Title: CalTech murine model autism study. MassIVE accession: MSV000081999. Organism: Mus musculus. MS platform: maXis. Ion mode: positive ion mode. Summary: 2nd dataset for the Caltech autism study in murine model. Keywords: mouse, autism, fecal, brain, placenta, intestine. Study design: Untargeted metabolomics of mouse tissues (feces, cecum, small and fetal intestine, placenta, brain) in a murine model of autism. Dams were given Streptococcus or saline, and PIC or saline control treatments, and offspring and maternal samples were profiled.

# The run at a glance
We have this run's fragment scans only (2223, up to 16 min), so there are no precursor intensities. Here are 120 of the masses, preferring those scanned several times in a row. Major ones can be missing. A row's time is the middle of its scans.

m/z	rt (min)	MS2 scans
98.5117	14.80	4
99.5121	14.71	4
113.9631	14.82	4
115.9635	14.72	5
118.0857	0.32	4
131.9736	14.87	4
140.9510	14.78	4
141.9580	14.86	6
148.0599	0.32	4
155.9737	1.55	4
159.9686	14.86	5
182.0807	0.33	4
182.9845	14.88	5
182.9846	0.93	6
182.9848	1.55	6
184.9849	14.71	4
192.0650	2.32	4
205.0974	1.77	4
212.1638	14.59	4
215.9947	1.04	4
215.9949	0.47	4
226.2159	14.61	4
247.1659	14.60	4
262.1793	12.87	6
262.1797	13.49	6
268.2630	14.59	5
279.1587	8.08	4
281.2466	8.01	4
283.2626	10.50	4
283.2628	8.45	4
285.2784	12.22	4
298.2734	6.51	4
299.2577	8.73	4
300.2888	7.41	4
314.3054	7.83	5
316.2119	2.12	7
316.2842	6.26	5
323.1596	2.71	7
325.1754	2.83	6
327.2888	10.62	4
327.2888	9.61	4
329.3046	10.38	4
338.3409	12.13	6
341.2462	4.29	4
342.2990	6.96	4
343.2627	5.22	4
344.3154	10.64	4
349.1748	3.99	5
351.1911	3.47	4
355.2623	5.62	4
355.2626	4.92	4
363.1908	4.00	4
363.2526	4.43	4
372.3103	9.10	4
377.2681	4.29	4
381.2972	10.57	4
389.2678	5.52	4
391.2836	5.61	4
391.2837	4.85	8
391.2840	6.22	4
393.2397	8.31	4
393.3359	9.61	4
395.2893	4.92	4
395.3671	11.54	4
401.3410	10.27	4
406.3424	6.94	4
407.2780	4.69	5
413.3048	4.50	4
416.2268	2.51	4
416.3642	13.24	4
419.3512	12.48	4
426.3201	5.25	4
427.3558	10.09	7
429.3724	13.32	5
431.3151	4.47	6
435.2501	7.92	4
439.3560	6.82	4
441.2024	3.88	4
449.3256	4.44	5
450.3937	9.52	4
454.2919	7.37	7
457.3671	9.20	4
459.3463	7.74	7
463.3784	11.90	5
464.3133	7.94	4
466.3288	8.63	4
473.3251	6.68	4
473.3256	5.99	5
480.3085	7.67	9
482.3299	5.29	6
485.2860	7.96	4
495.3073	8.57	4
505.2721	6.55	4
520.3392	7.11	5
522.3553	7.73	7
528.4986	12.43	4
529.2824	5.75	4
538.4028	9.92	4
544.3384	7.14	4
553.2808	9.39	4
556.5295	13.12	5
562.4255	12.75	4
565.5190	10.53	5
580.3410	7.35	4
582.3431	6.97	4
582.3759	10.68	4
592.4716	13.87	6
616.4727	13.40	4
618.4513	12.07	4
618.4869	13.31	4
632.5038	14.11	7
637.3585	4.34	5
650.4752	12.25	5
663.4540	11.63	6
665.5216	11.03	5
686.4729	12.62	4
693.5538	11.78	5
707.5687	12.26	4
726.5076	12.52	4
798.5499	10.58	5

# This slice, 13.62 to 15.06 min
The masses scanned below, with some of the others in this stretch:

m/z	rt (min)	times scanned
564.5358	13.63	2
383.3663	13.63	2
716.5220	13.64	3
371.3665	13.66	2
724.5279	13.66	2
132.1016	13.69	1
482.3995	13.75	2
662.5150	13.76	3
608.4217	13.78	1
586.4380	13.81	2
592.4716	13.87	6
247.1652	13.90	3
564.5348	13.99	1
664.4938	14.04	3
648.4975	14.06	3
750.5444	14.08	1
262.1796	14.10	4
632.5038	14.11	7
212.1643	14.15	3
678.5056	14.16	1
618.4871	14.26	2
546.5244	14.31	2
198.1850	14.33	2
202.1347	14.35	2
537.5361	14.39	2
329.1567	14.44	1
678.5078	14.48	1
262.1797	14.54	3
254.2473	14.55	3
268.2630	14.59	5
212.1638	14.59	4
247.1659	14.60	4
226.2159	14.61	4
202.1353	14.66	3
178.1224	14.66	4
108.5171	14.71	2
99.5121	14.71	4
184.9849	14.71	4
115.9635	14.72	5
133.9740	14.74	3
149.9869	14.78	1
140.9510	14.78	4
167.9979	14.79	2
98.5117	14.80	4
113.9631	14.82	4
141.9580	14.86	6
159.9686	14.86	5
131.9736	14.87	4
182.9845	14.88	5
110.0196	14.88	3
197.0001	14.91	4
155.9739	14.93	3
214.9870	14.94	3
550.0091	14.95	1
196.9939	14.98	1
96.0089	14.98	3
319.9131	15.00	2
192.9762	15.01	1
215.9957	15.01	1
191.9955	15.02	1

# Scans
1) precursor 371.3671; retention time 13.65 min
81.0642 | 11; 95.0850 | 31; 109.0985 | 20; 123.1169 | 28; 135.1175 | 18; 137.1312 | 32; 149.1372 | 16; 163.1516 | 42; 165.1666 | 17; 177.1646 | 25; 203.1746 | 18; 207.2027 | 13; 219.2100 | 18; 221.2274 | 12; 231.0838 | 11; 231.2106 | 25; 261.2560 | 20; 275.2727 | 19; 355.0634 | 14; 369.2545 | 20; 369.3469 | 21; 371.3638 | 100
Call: Composition C27H47+; not identified further.

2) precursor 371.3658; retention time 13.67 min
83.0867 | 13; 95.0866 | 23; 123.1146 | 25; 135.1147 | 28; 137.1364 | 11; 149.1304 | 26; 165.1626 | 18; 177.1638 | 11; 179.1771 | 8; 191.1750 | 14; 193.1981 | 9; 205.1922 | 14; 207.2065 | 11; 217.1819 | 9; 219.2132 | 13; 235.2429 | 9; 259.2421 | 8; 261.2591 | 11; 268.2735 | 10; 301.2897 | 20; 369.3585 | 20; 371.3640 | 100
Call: Composition C27H47+; not identified further. This scan alone may not settle the call.

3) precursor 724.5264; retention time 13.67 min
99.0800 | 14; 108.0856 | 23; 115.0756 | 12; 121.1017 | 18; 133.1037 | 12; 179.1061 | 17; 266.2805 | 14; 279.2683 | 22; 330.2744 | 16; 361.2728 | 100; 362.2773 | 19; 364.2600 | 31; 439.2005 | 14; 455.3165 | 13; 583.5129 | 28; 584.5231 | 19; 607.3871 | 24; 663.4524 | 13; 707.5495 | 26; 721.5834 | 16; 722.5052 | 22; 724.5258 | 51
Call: Likely formula C41H74NO7P ([M+H]+, ion C41H75NO7P+). Confidence 0.84. Likely class: Glycerophospholipids.
Fragment ions:
  724.5258: C41H75NO7P+ (precursor)
  455.3165: C25H46NO4P+•
  364.2600: C18H39NO4P+
  361.2728: C23H37O3+
  279.2683: C19H35O+
  179.1061: C11H15O2+
  121.1017: C9H13+
  115.0756: C6H11O2+
  99.0800: C6H11O+

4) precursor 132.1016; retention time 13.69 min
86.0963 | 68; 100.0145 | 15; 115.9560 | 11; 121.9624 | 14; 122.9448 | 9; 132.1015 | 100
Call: Likely formula C6H13NO2 ([M+H]+, ion C6H14NO2+). Confidence 0.97. Likely class: Carboxylic acids and derivatives.
Fragment ions:
  132.1015: C6H14NO2+ (precursor)
  86.0963: C5H12N+ (loss of CH2O2)

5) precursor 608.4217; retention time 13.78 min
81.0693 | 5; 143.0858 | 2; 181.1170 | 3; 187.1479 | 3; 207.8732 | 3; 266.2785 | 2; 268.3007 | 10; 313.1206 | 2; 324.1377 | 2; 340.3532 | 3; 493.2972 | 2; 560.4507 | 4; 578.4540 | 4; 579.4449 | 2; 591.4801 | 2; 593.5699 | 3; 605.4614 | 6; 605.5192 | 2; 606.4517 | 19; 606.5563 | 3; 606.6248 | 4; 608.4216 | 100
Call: Tentative composition C36H60NNaO3P+. This ion alone may not settle the call.

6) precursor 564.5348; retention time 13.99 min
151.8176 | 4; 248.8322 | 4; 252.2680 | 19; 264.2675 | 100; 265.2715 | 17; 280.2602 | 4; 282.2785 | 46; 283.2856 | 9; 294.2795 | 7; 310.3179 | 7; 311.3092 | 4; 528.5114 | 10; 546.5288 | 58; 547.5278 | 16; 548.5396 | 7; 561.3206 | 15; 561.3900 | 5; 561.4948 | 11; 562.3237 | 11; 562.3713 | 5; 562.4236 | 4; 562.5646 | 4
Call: [M+H]+ of Cer 18:1;O2/18:1, C36H69NO3 (rule-based lipid annotation).
Fragment ions:
  528.5114: C36H66NO+ (loss of 2 H2O)
  294.2795: C19H36NO+
  282.2785: C18H36NO+
  264.2675: C18H34N+
  252.2680: C17H34N+

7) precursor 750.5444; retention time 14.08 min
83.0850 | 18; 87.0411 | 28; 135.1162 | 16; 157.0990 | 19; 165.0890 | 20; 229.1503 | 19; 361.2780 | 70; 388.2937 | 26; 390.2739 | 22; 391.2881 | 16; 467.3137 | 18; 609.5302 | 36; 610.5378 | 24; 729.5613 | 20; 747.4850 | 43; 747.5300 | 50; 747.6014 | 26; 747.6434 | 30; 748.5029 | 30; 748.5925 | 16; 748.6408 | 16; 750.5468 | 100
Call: Small ions: 135.1162 C10H15+, 83.0850 C6H11+.

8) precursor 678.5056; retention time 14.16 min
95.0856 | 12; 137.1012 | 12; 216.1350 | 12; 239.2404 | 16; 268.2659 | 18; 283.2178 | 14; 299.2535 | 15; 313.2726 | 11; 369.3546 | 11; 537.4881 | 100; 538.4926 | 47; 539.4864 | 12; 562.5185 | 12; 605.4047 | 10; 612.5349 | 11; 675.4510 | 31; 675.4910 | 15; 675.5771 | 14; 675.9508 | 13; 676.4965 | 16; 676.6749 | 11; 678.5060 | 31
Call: phosphatidylethanolamine; PE 31:0; C36H72NO8P; [M+H]+.
Fragment ions:
  678.5060: C36H73NO8P+ (precursor)
  537.4881: C34H65O4+
  313.2726: C19H37O3+
  95.0856: C7H11+

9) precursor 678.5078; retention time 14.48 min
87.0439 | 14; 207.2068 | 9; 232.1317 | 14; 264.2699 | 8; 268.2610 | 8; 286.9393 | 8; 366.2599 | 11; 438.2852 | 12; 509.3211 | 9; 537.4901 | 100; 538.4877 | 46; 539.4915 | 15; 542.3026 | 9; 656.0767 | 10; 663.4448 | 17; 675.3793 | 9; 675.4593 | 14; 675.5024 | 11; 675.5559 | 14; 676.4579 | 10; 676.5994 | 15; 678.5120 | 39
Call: PE 31:0, C36H72NO8P, [M+H]+; phosphatidylethanolamine by its class-specific fragments.
Fragment ions:
  678.5120: C36H73NO8P+ (precursor)
  509.3211: C25H50O8P+
  232.1317: C14H18NO2+
  87.0439: C4H7O2+

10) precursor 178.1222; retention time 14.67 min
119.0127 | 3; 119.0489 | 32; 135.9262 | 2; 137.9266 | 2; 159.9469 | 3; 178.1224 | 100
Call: Composition C11H16NO+; not identified further. Confidence 0.99.
Fragment ions:
  178.1224: C11H16NO+ (precursor)
  119.0489: C8H7O+ (loss of C3H9N)

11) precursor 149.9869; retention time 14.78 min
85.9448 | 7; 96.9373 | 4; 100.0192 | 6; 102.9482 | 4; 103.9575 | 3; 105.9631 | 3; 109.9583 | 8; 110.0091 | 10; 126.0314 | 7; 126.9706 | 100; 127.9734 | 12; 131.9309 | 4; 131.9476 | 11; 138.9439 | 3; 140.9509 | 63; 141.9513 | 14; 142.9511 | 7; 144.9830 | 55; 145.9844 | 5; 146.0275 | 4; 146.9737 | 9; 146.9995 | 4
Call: Likely inorganic or metal-containing ion. Confidence 0.80.

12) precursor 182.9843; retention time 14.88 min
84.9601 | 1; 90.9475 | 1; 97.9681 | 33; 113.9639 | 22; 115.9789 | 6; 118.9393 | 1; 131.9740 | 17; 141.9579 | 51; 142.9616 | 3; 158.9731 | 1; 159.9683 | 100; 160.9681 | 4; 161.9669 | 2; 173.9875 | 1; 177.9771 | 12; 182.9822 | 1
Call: Likely inorganic or metal-containing ion. Confidence 0.80.

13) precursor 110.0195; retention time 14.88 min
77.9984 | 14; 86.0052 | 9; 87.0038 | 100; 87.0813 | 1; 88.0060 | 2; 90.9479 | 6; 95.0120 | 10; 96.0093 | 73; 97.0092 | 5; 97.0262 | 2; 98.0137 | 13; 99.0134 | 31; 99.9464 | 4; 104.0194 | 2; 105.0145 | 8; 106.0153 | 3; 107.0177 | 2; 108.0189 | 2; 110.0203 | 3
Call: Likely inorganic or metal-containing ion. This scan alone may not settle the call. Confidence 0.80.

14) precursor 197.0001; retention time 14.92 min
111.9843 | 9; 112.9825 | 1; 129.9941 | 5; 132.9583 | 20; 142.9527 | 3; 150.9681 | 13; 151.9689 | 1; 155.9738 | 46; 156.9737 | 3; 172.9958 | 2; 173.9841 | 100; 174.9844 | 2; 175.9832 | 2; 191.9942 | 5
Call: Likely inorganic or metal-containing ion. Confidence 0.80.

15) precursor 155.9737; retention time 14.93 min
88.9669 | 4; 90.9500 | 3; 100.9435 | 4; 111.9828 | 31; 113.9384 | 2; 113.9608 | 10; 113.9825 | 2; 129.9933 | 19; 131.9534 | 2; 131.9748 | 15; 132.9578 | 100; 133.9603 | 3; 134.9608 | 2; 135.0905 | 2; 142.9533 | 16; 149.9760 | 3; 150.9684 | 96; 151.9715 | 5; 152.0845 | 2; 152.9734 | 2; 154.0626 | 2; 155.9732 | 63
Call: Likely inorganic or metal-containing ion. Confidence 0.80.

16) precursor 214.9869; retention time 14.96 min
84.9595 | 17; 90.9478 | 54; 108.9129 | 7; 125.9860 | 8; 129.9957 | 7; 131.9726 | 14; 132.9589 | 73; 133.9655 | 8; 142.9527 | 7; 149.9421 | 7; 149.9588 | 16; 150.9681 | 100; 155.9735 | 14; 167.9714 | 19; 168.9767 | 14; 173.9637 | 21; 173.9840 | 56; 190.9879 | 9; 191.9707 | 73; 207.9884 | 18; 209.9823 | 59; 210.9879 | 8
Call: Likely inorganic or metal-containing ion. Confidence 0.80.

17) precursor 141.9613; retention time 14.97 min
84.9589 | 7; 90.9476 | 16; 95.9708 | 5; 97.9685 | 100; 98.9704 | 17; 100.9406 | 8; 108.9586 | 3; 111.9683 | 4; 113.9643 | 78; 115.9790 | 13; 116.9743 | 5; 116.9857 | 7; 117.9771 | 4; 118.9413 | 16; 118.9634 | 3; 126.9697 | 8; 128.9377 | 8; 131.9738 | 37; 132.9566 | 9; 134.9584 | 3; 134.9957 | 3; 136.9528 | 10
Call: Likely inorganic or metal-containing ion. Confidence 0.80.

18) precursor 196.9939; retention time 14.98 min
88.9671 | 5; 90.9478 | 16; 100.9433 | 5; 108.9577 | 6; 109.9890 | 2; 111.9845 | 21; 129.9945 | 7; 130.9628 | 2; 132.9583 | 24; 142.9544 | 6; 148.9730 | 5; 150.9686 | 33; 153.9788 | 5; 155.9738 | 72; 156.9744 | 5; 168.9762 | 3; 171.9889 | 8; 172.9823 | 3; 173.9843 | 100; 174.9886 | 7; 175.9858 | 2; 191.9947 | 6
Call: Likely inorganic or metal-containing ion. Confidence 0.80.

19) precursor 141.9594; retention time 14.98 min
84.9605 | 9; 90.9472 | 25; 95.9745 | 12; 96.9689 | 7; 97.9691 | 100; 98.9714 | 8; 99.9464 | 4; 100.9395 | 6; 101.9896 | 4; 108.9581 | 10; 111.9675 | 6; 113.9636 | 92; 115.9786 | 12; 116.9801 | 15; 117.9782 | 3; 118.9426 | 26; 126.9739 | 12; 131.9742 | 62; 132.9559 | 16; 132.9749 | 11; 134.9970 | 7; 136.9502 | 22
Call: Likely inorganic or metal-containing ion. Confidence 0.80.

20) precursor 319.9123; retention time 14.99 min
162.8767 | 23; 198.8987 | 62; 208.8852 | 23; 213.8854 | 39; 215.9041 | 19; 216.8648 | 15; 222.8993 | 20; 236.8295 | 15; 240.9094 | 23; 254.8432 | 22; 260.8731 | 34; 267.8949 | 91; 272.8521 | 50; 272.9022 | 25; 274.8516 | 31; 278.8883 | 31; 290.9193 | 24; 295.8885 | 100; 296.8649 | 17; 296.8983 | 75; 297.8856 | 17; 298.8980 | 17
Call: Likely inorganic or metal-containing ion. Confidence 0.65.

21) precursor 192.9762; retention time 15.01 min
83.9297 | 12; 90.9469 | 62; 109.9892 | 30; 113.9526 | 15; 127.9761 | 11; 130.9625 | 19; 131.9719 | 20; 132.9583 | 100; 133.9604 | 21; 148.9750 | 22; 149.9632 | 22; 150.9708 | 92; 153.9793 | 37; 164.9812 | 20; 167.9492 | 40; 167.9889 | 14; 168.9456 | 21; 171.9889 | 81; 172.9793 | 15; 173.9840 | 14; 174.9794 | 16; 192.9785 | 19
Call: Likely inorganic or metal-containing ion. Confidence 0.65.

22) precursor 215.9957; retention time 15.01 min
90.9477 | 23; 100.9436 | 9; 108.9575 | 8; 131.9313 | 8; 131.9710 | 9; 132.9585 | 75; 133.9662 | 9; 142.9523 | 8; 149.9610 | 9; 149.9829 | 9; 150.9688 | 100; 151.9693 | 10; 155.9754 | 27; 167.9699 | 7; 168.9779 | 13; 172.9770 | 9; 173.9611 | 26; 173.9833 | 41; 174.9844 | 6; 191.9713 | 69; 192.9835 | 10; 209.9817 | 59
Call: Likely inorganic or metal-containing ion. Confidence 0.80.

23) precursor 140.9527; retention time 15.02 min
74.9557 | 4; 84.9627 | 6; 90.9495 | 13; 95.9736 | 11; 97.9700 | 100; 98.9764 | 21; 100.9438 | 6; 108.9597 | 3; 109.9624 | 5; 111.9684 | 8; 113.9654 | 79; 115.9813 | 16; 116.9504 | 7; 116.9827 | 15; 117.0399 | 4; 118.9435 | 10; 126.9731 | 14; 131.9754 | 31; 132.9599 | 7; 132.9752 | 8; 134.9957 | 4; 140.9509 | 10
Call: Likely inorganic or metal-containing ion. Confidence 0.80.

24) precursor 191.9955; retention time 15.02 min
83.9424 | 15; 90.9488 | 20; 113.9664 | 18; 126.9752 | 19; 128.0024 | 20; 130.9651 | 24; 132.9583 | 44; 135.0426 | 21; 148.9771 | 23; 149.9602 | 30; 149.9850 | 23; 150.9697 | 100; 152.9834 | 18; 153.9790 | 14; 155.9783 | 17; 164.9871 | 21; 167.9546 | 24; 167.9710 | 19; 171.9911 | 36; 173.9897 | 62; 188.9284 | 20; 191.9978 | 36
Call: Likely inorganic or metal-containing ion. Confidence 0.65.

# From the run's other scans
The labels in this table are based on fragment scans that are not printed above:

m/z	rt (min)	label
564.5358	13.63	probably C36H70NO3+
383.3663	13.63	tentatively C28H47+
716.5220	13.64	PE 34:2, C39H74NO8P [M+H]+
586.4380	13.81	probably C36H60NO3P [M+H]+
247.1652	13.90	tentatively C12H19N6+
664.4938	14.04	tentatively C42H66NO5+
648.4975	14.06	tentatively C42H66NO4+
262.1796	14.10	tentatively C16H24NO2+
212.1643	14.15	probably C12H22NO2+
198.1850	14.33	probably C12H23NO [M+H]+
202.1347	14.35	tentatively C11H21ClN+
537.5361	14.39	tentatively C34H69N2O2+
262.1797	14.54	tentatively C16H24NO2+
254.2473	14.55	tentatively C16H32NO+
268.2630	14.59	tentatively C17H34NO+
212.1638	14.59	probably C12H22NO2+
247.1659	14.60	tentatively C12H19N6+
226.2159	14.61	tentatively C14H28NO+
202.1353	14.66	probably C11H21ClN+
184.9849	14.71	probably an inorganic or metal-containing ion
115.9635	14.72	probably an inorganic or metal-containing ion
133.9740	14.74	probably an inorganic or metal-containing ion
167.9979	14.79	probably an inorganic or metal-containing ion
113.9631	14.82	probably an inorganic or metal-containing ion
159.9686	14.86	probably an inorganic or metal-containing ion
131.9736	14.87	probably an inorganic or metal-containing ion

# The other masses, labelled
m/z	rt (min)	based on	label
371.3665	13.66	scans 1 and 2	probably C27H47+
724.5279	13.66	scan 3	probably C41H74NO7P [M+H]+
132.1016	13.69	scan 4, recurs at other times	probably C6H13NO2 [M+H]+ (perhaps background, or a peak's tail)
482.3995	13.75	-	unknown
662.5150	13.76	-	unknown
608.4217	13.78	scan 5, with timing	probably [M+Na]+ of the molecule that gives 586.4380 (C36H60NO3P)
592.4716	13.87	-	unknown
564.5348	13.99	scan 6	Cer 18:1;O2/18:1, C36H69NO3 [M+H]+
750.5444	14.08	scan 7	unknown
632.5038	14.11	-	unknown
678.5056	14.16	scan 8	PE 31:0, C36H72NO8P [M+H]+
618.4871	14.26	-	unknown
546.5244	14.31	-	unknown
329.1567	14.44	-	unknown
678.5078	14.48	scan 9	PE 31:0, C36H72NO8P [M+H]+
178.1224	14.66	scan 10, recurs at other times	C11H16NO+ (perhaps background, or a peak's tail)
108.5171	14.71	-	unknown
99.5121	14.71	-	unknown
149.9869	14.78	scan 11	probably an inorganic or metal-containing ion
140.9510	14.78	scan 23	probably an inorganic or metal-containing ion
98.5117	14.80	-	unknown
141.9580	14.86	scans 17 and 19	probably an inorganic or metal-containing ion
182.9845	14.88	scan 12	probably an inorganic or metal-containing ion
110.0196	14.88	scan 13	probably an inorganic or metal-containing ion
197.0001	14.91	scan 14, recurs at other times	probably an inorganic or metal-containing ion (perhaps background, or a peak's tail)
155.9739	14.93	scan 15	probably an inorganic or metal-containing ion
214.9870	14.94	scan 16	probably an inorganic or metal-containing ion
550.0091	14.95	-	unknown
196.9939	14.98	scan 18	probably an inorganic or metal-containing ion
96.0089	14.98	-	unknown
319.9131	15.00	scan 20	probably an inorganic or metal-containing ion
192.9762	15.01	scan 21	probably an inorganic or metal-containing ion
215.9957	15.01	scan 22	probably an inorganic or metal-containing ion
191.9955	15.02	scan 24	probably an inorganic or metal-containing ion

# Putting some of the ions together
- At 13.81 min, 2 masses probably come from one molecule, C36H60NO3P: 586.4380 [M+H]+ and 608.4217 [M+Na]+.